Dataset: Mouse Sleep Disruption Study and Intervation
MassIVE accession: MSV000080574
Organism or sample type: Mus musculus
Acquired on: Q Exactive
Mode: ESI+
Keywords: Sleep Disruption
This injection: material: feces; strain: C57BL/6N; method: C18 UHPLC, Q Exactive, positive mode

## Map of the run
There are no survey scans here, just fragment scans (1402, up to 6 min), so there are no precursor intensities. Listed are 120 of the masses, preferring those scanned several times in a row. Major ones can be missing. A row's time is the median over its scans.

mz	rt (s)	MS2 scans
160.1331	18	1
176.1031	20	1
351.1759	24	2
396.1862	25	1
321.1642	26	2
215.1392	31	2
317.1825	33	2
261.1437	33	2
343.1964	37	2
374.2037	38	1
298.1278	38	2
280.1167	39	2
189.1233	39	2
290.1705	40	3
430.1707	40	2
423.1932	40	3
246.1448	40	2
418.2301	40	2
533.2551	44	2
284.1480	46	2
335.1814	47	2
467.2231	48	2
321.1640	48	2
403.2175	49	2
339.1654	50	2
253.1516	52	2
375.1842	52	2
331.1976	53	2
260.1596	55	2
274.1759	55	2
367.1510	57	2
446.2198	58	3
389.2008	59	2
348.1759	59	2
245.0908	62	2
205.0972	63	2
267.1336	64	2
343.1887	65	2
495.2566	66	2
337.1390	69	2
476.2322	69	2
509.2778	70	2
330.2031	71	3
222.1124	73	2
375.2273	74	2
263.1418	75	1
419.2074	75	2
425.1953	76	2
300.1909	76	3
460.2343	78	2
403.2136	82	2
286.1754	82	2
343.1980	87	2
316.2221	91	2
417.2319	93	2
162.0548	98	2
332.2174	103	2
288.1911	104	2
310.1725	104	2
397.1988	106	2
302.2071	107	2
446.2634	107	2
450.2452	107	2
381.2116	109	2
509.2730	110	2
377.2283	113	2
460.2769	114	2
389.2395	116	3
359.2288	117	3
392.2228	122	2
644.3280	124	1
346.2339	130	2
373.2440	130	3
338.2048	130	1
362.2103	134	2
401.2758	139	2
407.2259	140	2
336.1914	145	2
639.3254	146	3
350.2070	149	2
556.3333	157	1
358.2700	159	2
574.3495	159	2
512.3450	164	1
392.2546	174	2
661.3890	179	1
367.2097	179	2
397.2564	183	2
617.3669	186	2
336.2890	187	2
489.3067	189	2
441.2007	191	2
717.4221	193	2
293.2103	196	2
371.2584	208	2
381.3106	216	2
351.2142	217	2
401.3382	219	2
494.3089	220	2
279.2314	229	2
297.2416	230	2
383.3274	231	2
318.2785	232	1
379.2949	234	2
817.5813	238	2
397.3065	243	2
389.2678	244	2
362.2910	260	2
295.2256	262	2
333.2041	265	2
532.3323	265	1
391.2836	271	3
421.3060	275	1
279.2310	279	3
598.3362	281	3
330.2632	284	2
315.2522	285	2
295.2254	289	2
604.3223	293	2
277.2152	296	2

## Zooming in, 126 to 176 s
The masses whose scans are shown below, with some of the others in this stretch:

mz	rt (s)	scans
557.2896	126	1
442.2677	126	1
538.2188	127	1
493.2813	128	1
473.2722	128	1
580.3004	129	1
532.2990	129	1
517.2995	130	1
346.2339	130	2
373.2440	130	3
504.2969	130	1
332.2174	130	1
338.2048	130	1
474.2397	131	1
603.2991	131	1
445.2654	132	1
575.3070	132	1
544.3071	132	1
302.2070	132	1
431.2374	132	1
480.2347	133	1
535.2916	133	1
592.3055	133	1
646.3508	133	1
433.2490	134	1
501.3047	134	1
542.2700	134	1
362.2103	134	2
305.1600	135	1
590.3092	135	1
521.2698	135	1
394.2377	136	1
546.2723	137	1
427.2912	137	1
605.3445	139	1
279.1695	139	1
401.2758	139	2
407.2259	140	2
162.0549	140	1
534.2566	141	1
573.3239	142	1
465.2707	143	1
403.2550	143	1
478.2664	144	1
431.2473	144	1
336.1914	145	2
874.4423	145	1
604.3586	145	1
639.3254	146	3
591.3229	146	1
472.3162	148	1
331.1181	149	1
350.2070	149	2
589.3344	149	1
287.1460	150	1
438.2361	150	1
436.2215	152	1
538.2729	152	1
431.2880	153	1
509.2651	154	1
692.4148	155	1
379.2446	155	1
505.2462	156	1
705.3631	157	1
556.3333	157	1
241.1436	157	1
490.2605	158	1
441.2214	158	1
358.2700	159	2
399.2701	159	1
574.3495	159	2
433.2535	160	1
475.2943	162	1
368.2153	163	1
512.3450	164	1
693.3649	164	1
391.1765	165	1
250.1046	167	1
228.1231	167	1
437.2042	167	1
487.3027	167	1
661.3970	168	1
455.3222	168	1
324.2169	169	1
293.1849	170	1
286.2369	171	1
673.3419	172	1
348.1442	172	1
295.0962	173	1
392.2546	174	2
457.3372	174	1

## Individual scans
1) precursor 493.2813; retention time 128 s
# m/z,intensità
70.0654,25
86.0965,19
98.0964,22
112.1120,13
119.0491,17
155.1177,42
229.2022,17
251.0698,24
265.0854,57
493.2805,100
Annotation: Tentatively O=C1C2c3cc(ccc3OC2c2ccc(O)cc2)C2CC(O)=NCCCN1CCCCNCCCN2 or a related isomer (C28H36N4O4, [M+H]+). Estimated probability 0.51.
Peak assignments: 493.2805 C28H37N4O4+ precursor; 265.0854 C17H13O3+; 251.0698 C16H11O3+; 229.2022 C11H25N4O+; 155.1177 C8H15N2O+; 119.0491 C8H7O+; 112.1120 C7H14N+; 98.0964 C6H12N+; 86.0965 C5H12N+; 70.0654 C4H8N+
Ranked candidates for C28H36N4O4 [M+H]+: O=C1C2c3cc(ccc3OC2c2ccc(O)cc2)C2CC(O)=NCCCN1CCCCNCCCN2 35%; O=C1CC2NCCCNCCCCN(CCCN1)C(=O)C=Cc1ccc(O)c(c1)Oc1ccc2cc1 12%; O=C1CC2NCCCNCCCCN(CCCN1)C(=O)C1c3c(cccc32)OC1c1ccc(O)cc1 11%; O=C1CC2NCCCCNCCCN(CCCN1)C(=O)C1c3cc2ccc3OC1c1ccc(O)cc1 6%; not listed 36%

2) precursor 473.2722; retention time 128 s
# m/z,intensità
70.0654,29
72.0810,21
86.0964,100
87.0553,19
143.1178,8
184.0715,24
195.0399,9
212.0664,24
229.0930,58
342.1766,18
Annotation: C20H37N6O7+; most likely C20H36N6O7 as [M+H]+. No structure assigned. Estimated probability 0.86.
Peak assignments: 342.1766 C14H24N5O5+; 229.0930 C8H13N4O4+; 212.0664 C8H10N3O4+; 184.0715 C7H10N3O3+; 143.1178 C7H15N2O+; 87.0553 C3H7N2O+; 86.0964 C5H12N+; 72.0810 C4H10N+; 70.0654 C4H8N+

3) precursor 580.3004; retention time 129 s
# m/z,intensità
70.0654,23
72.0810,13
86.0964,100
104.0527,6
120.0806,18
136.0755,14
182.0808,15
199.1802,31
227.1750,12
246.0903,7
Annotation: Low-mass fragments fit 86.0964 C5H12N+, 72.0810 C4H10N+, 70.0654 C4H8N+. Formula: undetermined. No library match.

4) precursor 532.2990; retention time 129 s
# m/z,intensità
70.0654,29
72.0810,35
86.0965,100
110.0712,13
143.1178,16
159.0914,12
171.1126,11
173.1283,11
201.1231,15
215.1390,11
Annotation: C23H42N5O9+; most likely C23H41N5O9 as [M+H]+. No structure assigned. Estimated probability 0.88.
Peak assignments: 215.1390 C10H19N2O3+; 201.1231 C9H17N2O3+; 173.1283 C8H17N2O2+; 171.1126 C8H15N2O2+; 159.0914 C10H11N2+; 143.1178 C7H15N2O+; 110.0712 C5H8N3+; 86.0965 C5H12N+; 72.0810 C4H10N+; 70.0654 C4H8N+

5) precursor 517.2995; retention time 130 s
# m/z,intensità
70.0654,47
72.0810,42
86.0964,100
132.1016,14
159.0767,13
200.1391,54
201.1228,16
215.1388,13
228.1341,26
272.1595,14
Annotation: Low-mass fragments fit 86.0964 C5H12N+, 72.0810 C4H10N+, 70.0654 C4H8N+. Formula candidates: C27H41N4O6+ 0.10. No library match.

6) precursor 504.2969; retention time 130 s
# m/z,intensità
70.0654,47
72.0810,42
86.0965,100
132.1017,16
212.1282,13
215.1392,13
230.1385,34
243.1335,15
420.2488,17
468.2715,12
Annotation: Low-mass fragments fit 86.0965 C5H12N+, 72.0810 C4H10N+, 70.0654 C4H8N+. Formula: undetermined. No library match.

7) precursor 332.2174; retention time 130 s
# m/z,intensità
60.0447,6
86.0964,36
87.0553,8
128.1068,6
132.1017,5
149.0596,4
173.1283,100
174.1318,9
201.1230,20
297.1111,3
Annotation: C15H30N3O5+; most likely C15H29N3O5 as [M+H]+. No structure assigned. Estimated probability 0.99. Likely class: Carboxylic acids and derivatives.
Peak assignments: 201.1230 C9H17N2O3+; 173.1283 C8H17N2O2+; 149.0596 C9H9O2+; 132.1017 C6H14NO2+; 128.1068 C7H14NO+; 87.0553 C3H7N2O+; 86.0964 C5H12N+; 60.0447 C2H6NO+
Ranked candidates for C15H29N3O5 [M+H]+: Ser-Ile-Ile, CCC(C)C(NC(=O)C(NC(=O)C(N)CO)C(C)CC)C(=O)O 16%; Ser-Ile-Leu, CCC(C)C(NC(=O)C(N)CO)C(=O)NC(CC(C)C)C(=O)O 10%; Ser-Leu-Leu, CC(C)CC(NC(=O)C(CC(C)C)NC(=O)C(N)CO)C(=O)O 4%; Ser-Leu-Ile, CCC(C)C(NC(=O)C(CC(C)C)NC(=O)C(N)CO)C(=O)O 4%; not listed 66%

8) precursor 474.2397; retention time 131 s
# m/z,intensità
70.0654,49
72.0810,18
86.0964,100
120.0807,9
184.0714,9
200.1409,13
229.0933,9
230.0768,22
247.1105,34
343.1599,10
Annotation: Low-mass fragments fit 86.0964 C5H12N+, 72.0810 C4H10N+, 70.0654 C4H8N+. Formula: undetermined. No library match.

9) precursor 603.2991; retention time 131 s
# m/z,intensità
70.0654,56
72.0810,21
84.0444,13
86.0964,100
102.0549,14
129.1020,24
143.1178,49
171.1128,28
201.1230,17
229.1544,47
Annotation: Ion formula probably C25H43N6O11+. A better scan would help confirm this. Estimated probability 0.66.
Peak assignments: 229.1544 C11H21N2O3+; 201.1230 C9H17N2O3+; 171.1128 C8H15N2O2+; 143.1178 C7H15N2O+; 129.1020 C6H13N2O+; 102.0549 C4H8NO2+; 86.0964 C5H12N+; 84.0444 C4H6NO+; 72.0810 C4H10N+; 70.0654 C4H8N+

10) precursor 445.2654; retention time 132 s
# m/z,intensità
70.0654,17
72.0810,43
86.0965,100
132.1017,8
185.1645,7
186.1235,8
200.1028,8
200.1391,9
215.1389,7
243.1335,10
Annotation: C20H37N4O7+; most likely C20H36N4O7 as [M+H]+. No structure assigned. A better scan would help confirm this. Estimated probability 0.86.
Peak assignments: 243.1335 C11H19N2O4+; 215.1389 C10H19N2O3+; 200.1391 C9H18N3O2+; 200.1028 C8H14N3O3+; 186.1235 C8H16N3O2+; 185.1645 C10H21N2O+; 132.1017 C6H14NO2+; 86.0965 C5H12N+; 72.0810 C4H10N+; 70.0654 C4H8N+

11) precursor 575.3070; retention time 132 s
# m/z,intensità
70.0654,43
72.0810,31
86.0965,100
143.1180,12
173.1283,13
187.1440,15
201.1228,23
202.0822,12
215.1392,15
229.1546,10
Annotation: Ion formula probably C24H43N6O10+. A better scan would help confirm this. Estimated probability 0.51.
Peak assignments: 229.1546 C11H21N2O3+; 215.1392 C10H19N2O3+; 202.0822 C7H12N3O4+; 201.1228 C9H17N2O3+; 187.1440 C9H19N2O2+; 173.1283 C8H17N2O2+; 143.1180 C7H15N2O+; 86.0965 C5H12N+; 72.0810 C4H10N+; 70.0654 C4H8N+

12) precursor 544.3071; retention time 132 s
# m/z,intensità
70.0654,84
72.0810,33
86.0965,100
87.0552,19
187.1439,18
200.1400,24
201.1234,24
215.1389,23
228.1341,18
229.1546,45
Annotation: Low-mass fragments fit 87.0552 C3H7N2O+, 86.0965 C5H12N+, 72.0810 C4H10N+, 70.0654 C4H8N+. Formula: undetermined. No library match.

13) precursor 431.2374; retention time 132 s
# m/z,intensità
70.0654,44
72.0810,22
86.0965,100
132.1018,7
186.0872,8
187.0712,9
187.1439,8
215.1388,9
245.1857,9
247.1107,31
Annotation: Low-mass fragments fit 86.0965 C5H12N+, 72.0810 C4H10N+, 70.0654 C4H8N+. Formula: undetermined. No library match.

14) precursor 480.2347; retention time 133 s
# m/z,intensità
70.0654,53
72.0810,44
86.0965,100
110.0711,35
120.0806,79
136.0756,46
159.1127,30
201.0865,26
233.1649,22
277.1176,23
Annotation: Low-mass fragments fit 86.0965 C5H12N+, 72.0810 C4H10N+, 70.0654 C4H8N+. Formula: undetermined. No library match.

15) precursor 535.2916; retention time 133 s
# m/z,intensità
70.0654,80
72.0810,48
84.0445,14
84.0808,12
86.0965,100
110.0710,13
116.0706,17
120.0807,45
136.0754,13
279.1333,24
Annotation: Low-mass fragments fit 116.0706 C5H10NO2+, 86.0965 C5H12N+, 84.0808 C5H10N+, 84.0445 C4H6NO+, 72.0810 C4H10N+, 70.0654 C4H8N+. Formula: undetermined. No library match.

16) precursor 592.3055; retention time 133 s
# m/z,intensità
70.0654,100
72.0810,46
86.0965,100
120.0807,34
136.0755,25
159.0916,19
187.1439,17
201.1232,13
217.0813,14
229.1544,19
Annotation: Low-mass fragments fit 159.0916 C10H11N2+, 86.0965 C5H12N+, 72.0810 C4H10N+, 70.0654 C4H8N+. Formula: undetermined. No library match.

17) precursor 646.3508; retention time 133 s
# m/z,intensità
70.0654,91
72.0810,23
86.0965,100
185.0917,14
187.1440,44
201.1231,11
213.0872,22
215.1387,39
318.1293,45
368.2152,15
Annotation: Low-mass fragments fit 86.0965 C5H12N+, 72.0810 C4H10N+, 70.0654 C4H8N+. Formula: undetermined. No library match.

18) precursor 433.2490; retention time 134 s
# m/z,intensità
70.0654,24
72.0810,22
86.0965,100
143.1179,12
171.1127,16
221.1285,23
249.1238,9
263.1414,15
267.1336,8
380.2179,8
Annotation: Low-mass fragments fit 86.0965 C5H12N+, 72.0810 C4H10N+, 70.0654 C4H8N+. Formula: undetermined. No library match.

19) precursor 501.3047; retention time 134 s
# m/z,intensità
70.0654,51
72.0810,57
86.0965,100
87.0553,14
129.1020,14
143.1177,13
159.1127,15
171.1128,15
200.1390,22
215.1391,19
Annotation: C22H41N6O7+; most likely C22H40N6O7 as [M+H]+. No structure assigned. Estimated probability 0.76.
Peak assignments: 215.1391 C10H19N2O3+; 200.1390 C9H18N3O2+; 171.1128 C8H15N2O2+; 159.1127 C7H15N2O2+; 143.1177 C7H15N2O+; 129.1020 C6H13N2O+; 87.0553 C3H7N2O+; 86.0965 C5H12N+; 72.0810 C4H10N+; 70.0654 C4H8N+

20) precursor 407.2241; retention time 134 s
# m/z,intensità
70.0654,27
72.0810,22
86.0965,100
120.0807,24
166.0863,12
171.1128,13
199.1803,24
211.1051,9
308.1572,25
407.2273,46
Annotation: Ion formula probably C18H32N4NaO5+. This ion alone may not settle the call. Estimated probability 0.56.
Peak assignments: 407.2273 C18H32N4NaO5+ precursor; 308.1572 C13H23N3NaO4+ loss of C5H9NO; 211.1051 C8H16N2NaO3+; 199.1803 C11H23N2O+; 171.1128 C8H15N2O2+; 166.0863 C9H12NO2+; 86.0965 C5H12N+; 72.0810 C4H10N+; 70.0654 C4H8N+

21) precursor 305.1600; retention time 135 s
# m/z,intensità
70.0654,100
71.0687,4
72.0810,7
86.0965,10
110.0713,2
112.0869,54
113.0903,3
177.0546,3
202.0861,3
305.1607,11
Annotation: Ion formula probably C15H21N4O3+. Estimated probability 0.54.
Peak assignments: 305.1607 C15H21N4O3+ precursor; 112.0869 C5H10N3+; 86.0965 C5H12N+; 72.0810 C4H10N+; 70.0654 C4H8N+
Ranked candidates for C15H20N4O3 [M+H]+: COc1cc(C=CC(=O)NC2CCCN2C(=N)N)ccc1O (in silico) 13%; not listed 87%

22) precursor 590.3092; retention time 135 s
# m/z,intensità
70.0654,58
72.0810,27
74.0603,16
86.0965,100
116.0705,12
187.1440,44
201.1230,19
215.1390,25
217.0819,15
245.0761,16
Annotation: Ion formula probably C30H49NNaO7S+. This spectrum alone may not be enough to confirm it. Estimated probability 0.62.
Peak assignments: 217.0819 C11H14NaO3+; 116.0705 C5H10NO2+; 86.0965 C5H12N+; 74.0603 C3H8NO+; 72.0810 C4H10N+; 70.0654 C4H8N+

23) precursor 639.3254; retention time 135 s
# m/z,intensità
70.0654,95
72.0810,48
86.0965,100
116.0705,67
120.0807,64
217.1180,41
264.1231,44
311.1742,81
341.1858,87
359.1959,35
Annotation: C30H47N4O11+; most likely C30H46N4O11 as [M+H]+. No structure assigned. Estimated probability 0.90.
Peak assignments: 359.1959 C20H27N2O4+; 341.1858 C20H25N2O3+; 311.1742 C19H23N2O2+; 264.1231 C14H18NO4+; 217.1180 C9H17N2O4+; 116.0705 C5H10NO2+; 86.0965 C5H12N+; 72.0810 C4H10N+; 70.0654 C4H8N+
Ranked candidates for C30H46N4O11 [M+H]+: CC(C)CC(NC(=O)C(Cc1ccccc1)NCC(=O)C(O)C(O)C(O)CO)C(=O)NC(C(=O)N1CCCC1C(=O)O)C(C)O (in silico) 11%; not listed 89%

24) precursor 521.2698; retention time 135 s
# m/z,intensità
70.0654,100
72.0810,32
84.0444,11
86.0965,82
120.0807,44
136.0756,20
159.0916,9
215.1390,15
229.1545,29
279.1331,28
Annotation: C24H37N6O7+; most likely C24H36N6O7 as [M+H]+. No structure assigned. Estimated probability 0.92. Likely class: Polypeptides. A better scan would help confirm this.
Peak assignments: 279.1331 C14H19N2O4+; 229.1545 C11H21N2O3+; 215.1390 C10H19N2O3+; 159.0916 C10H11N2+; 136.0756 C8H10NO+; 86.0965 C5H12N+; 84.0444 C4H6NO+; 72.0810 C4H10N+; 70.0654 C4H8N+
Ranked candidates for C24H36N6O7 [M+H]+: CCC(C)C(NC(=O)CNC(=O)C(Cc1ccccc1)NC(=O)C(C)N)C(=O)NC(CC(N)=O)C(=O)O 40%; not listed 60%

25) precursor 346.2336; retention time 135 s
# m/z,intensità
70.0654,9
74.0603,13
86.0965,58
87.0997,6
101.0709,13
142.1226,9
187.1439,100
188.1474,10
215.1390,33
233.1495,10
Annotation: C16H32N3O5+; most likely C16H31N3O5 as [M+H]+. No structure assigned. Estimated probability 0.99. Likely class: Polypeptides.
Peak assignments: 233.1495 C10H21N2O4+; 215.1390 C10H19N2O3+; 187.1439 C9H19N2O2+; 142.1226 C8H16NO+; 101.0709 C4H9N2O+; 86.0965 C5H12N+; 74.0603 C3H8NO+; 70.0654 C4H8N+
Ranked candidates for C16H31N3O5 [M+H]+: Thr-Ile-Ile, CCC(C)C(NC(=O)C(NC(=O)C(N)C(C)O)C(C)CC)C(=O)O 13%; Thr-Ile-Leu, CCC(C)C(NC(=O)C(N)C(C)O)C(=O)NC(CC(C)C)C(=O)O 7%; Thr-Leu-Ile, CCC(C)C(NC(=O)C(CC(C)C)NC(=O)C(N)C(C)O)C(=O)O 5%; not listed 75%

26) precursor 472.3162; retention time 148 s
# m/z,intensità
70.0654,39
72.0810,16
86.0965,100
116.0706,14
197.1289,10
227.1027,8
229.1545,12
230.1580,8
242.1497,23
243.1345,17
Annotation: C22H42N5O6+; most likely C22H41N5O6 as [M+H]+. No structure assigned. Estimated probability 0.82.
Peak assignments: 243.1345 C11H19N2O4+; 242.1497 C11H20N3O3+; 229.1545 C11H21N2O3+; 227.1027 C10H15N2O4+; 197.1289 C10H17N2O2+; 116.0706 C5H10NO2+; 86.0965 C5H12N+; 72.0810 C4H10N+; 70.0654 C4H8N+

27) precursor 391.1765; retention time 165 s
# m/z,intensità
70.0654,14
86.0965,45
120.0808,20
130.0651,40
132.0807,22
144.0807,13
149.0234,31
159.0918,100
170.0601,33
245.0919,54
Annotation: Neutral formula C22H22N4O3 ([M+H]+); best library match H-trp-trp-oh, SMILES NC(Cc1c[nH]c2ccccc12)C(=O)NC(Cc1c[nH]c2ccccc12)C(=O)O. Belongs to Organic acids and derivatives / Carboxylic acids and derivatives.
Peak assignments: 245.0919 C13H13N2O3+; 170.0601 C11H8NO+; 159.0918 C10H11N2+ tryptophan immonium; 149.0234 C8H5O3+; 144.0807 C10H10N+; 132.0807 C9H10N+ from *Cc1c[nH]c2ccccc12; 130.0651 C9H8N+ indolylmethyl (quinolinium); 86.0965 C5H12N+; 70.0654 C4H8N+

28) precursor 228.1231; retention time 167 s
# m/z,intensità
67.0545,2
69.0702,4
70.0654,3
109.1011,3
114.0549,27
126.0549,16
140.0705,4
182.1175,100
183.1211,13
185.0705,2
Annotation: C11H18NO4+; most likely C11H17NO4 as [M+H]+. No structure assigned. Estimated probability 0.99. Likely class: Carboxylic acids and derivatives.
Peak assignments: 182.1175 C10H16NO2+ loss of CH2O2; 126.0549 C6H8NO2+; 114.0549 C5H8NO2+
Ranked candidates for C11H17NO4 [M+H]+: 2-(2,6-dioxopiperidin-1-yl)-4-methylpentanoic acid, CC(C)CC(C(=O)O)N1C(=O)CCCC1=O 15%; 2-(2,6-dioxopiperidin-1-yl)-3-methylpentanoic acid, CCC(C)C(C(=O)O)N1C(=O)CCCC1=O 14%; 2-(2,6-dioxopiperidin-1-yl)hexanoic acid, CCCCC(C(=O)O)N1C(=O)CCCC1=O 8%; not listed 63%

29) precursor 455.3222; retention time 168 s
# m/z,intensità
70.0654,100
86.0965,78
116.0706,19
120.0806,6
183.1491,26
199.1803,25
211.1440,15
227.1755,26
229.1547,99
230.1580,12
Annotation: C23H43N4O5+; most likely C23H42N4O5 as [M+H]+. No structure assigned. Estimated probability 0.99. Likely class: Polypeptides.
Peak assignments: 229.1547 C11H21N2O3+; 227.1755 C12H23N2O2+; 211.1440 C11H19N2O2+; 199.1803 C11H23N2O+; 183.1491 C10H19N2O+; 116.0706 C5H10NO2+; 86.0965 C5H12N+; 70.0654 C4H8N+

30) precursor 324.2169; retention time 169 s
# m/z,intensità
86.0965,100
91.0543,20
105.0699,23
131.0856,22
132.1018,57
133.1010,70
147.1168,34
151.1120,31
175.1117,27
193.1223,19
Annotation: JA-L-Ile, CCC=CCC1C(=O)CCC1CC(=O)NC(C(=O)O)C(C)CC or a close isomer (C18H29NO4, [M+H]+). Estimated probability 0.91. Likely class: Carboxylic acids and derivatives.
Peak assignments: 193.1223 C12H17O2+; 175.1117 C12H15O+; 151.1120 C10H15O+; 147.1168 C11H15+; 133.1010 C10H13+; 132.1018 C6H14NO2+; 131.0856 C10H11+; 105.0699 C8H9+; 91.0543 C7H7+; 86.0965 C5H12N+

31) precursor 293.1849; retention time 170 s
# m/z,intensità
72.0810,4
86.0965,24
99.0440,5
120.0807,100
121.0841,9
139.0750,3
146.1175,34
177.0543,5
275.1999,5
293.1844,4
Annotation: C16H25N2O3+; most likely C16H24N2O3 as [M+H]+. No structure assigned. Estimated probability 0.97. Likely class: Carboxylic acids and derivatives.
Peak assignments: 293.1844 C16H25N2O3+ precursor; 177.0543 C10H9O3+; 146.1175 C7H16NO2+; 99.0440 C5H7O2+; 86.0965 C5H12N+
Ranked candidates for C16H24N2O3 [M+H]+: COC(=O)C(CC(C)C)NC(=O)C(N)Cc1ccccc1 20%; not listed 80%

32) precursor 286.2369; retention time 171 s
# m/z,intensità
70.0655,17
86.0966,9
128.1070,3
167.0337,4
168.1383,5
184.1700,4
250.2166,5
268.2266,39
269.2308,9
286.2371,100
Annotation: C16H32NO3+; most likely C16H31NO3 as [M+H]+. No structure assigned. Estimated probability 0.84.
Peak assignments: 286.2371 C16H32NO3+ precursor; 268.2266 C16H30NO2+ loss of H2O; 250.2166 C16H28NO+ loss of 2 H2O; 184.1700 C11H22NO+; 168.1383 C10H18NO+; 128.1070 C7H14NO+; 86.0966 C5H12N+; 70.0655 C4H8N+
Ranked candidates for C16H31NO3 [M+H]+: CC1NC(CCCCCCCCCC(=O)O)CCC1O (in silico) 13%; not listed 87%

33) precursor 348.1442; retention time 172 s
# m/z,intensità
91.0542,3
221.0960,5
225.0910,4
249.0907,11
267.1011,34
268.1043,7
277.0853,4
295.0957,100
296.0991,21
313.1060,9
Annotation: C18H22NO6+; most likely C18H18O6 as [M+NH4]+. No structure assigned. Estimated probability 0.99.
Peak assignments: 313.1060 C18H17O5+ loss of H2O + NH3; 295.0957 C18H15O4+ loss of 2 H2O + NH3; 267.1011 C17H15O3+; 249.0907 C17H13O2+; 225.0910 C15H13O2+; 221.0960 C16H13O+
Ranked candidates for C18H18O6 [M+NH4]+: O=C(O)CCc1ccc(O)c(-c2cc(CCC(=O)O)ccc2O)c1 21%; 2,2-bis(3-hydroxyphenyl)hexanedioic acid, O=C(O)CCCC(C(=O)O)(c1cccc(O)c1)c1cccc(O)c1 5%; not listed 74%

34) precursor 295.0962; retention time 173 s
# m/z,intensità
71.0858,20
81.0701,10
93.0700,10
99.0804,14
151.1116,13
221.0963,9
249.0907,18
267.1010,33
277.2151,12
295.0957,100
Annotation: Formula only (level 4): ion C18H15O4+; adduct uncertain.
Peak assignments: 295.0957 C18H15O4+ precursor; 267.1010 C17H15O3+ loss of CO; 249.0907 C17H13O2+ loss of CH2O2; 221.0963 C16H13O+ loss of C2H2O3; 93.0700 C7H9+; 81.0701 C6H9+

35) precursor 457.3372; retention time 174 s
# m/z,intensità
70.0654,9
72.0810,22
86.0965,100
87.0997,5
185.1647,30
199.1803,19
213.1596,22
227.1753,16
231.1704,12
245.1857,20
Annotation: C23H45N4O5+; most likely C23H44N4O5 as [M+H]+. No structure assigned. Estimated probability 1.00.
Peak assignments: 245.1857 C12H25N2O3+; 231.1704 C11H23N2O3+; 227.1753 C12H23N2O2+; 213.1596 C11H21N2O2+; 199.1803 C11H23N2O+; 185.1647 C10H21N2O+; 86.0965 C5H12N+; 72.0810 C4H10N+; 70.0654 C4H8N+

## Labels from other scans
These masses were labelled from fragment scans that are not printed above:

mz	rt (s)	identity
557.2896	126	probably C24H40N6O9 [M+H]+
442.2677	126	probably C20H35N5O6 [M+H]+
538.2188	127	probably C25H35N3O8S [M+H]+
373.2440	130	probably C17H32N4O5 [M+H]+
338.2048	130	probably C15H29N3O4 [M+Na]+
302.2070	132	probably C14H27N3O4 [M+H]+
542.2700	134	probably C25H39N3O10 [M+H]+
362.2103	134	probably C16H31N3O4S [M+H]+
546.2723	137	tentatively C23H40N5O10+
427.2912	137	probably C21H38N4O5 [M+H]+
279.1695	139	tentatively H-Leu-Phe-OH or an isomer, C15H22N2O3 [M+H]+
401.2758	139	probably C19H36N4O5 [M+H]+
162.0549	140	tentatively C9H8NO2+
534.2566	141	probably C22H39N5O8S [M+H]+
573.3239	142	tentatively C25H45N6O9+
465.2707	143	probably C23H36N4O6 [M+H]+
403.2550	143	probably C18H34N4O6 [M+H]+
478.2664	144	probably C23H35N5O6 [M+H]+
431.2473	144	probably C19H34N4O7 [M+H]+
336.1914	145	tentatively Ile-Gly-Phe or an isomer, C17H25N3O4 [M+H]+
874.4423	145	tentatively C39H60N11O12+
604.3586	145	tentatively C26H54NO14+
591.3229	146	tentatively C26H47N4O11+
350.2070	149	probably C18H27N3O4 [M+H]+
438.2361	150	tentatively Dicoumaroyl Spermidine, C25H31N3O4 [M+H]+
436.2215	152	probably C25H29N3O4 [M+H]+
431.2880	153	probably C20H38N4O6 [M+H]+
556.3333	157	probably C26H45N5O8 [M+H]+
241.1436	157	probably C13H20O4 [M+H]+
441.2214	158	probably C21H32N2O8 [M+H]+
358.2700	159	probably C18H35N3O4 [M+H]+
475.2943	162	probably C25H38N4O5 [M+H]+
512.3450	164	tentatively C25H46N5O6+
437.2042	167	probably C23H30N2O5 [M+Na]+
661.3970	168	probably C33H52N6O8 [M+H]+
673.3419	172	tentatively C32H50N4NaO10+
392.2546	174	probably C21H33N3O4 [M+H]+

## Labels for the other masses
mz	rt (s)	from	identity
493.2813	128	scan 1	tentatively O=C1C2c3cc(ccc3OC2c2ccc(O)cc2)C2CC(O)=NCCCN1CCCCNCCCN2 or an isomer, C28H36N4O4 [M+H]+
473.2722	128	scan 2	probably C20H36N6O7 [M+H]+
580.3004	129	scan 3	unknown
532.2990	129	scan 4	probably C23H41N5O9 [M+H]+
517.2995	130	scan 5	unknown
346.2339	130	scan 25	probably C16H31N3O5 [M+H]+
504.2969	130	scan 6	unknown
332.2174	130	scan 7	probably C15H29N3O5 [M+H]+
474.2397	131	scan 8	unknown
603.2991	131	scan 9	tentatively C25H43N6O11+
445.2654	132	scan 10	probably C20H36N4O7 [M+H]+
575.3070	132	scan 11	tentatively C24H43N6O10+
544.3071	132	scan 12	unknown
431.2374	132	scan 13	unknown
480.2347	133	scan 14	unknown
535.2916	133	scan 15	unknown
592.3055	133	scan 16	unknown
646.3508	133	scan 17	unknown
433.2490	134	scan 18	unknown
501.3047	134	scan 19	probably C22H40N6O7 [M+H]+
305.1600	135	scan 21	tentatively C15H21N4O3+
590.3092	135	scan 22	tentatively C30H49NNaO7S+
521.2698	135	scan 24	probably C24H36N6O7 [M+H]+
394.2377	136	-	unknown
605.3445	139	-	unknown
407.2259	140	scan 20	tentatively C18H32N4NaO5+
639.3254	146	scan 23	probably C30H46N4O11 [M+H]+
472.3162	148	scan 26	probably C22H41N5O6 [M+H]+
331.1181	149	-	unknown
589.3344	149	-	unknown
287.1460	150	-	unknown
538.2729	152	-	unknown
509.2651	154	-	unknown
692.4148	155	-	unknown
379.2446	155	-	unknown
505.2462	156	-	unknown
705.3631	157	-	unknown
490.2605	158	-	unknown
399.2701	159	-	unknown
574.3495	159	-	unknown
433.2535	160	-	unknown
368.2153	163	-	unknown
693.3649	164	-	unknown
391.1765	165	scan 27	putatively H-trp-trp-oh, C22H22N4O3 [M+H]+
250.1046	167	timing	probably [M+Na]+ of the molecule that gives 228.1231 (C11H17NO4)
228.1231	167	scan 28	probably C11H17NO4 [M+H]+
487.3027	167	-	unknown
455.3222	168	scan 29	probably C23H42N4O5 [M+H]+
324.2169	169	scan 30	JA-L-Ile or an isomer, C18H29NO4 [M+H]+
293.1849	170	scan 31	probably C16H24N2O3 [M+H]+
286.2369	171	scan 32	probably C16H31NO3 [M+H]+
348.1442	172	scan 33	probably C18H18O6 [M+NH4]+
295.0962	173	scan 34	C18H15O4+
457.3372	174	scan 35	probably C23H44N4O5 [M+H]+

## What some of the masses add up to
- At 167 s, 2 masses probably come from one molecule, C11H17NO4: 228.1231 [M+H]+ and 250.1046 [M+Na]+.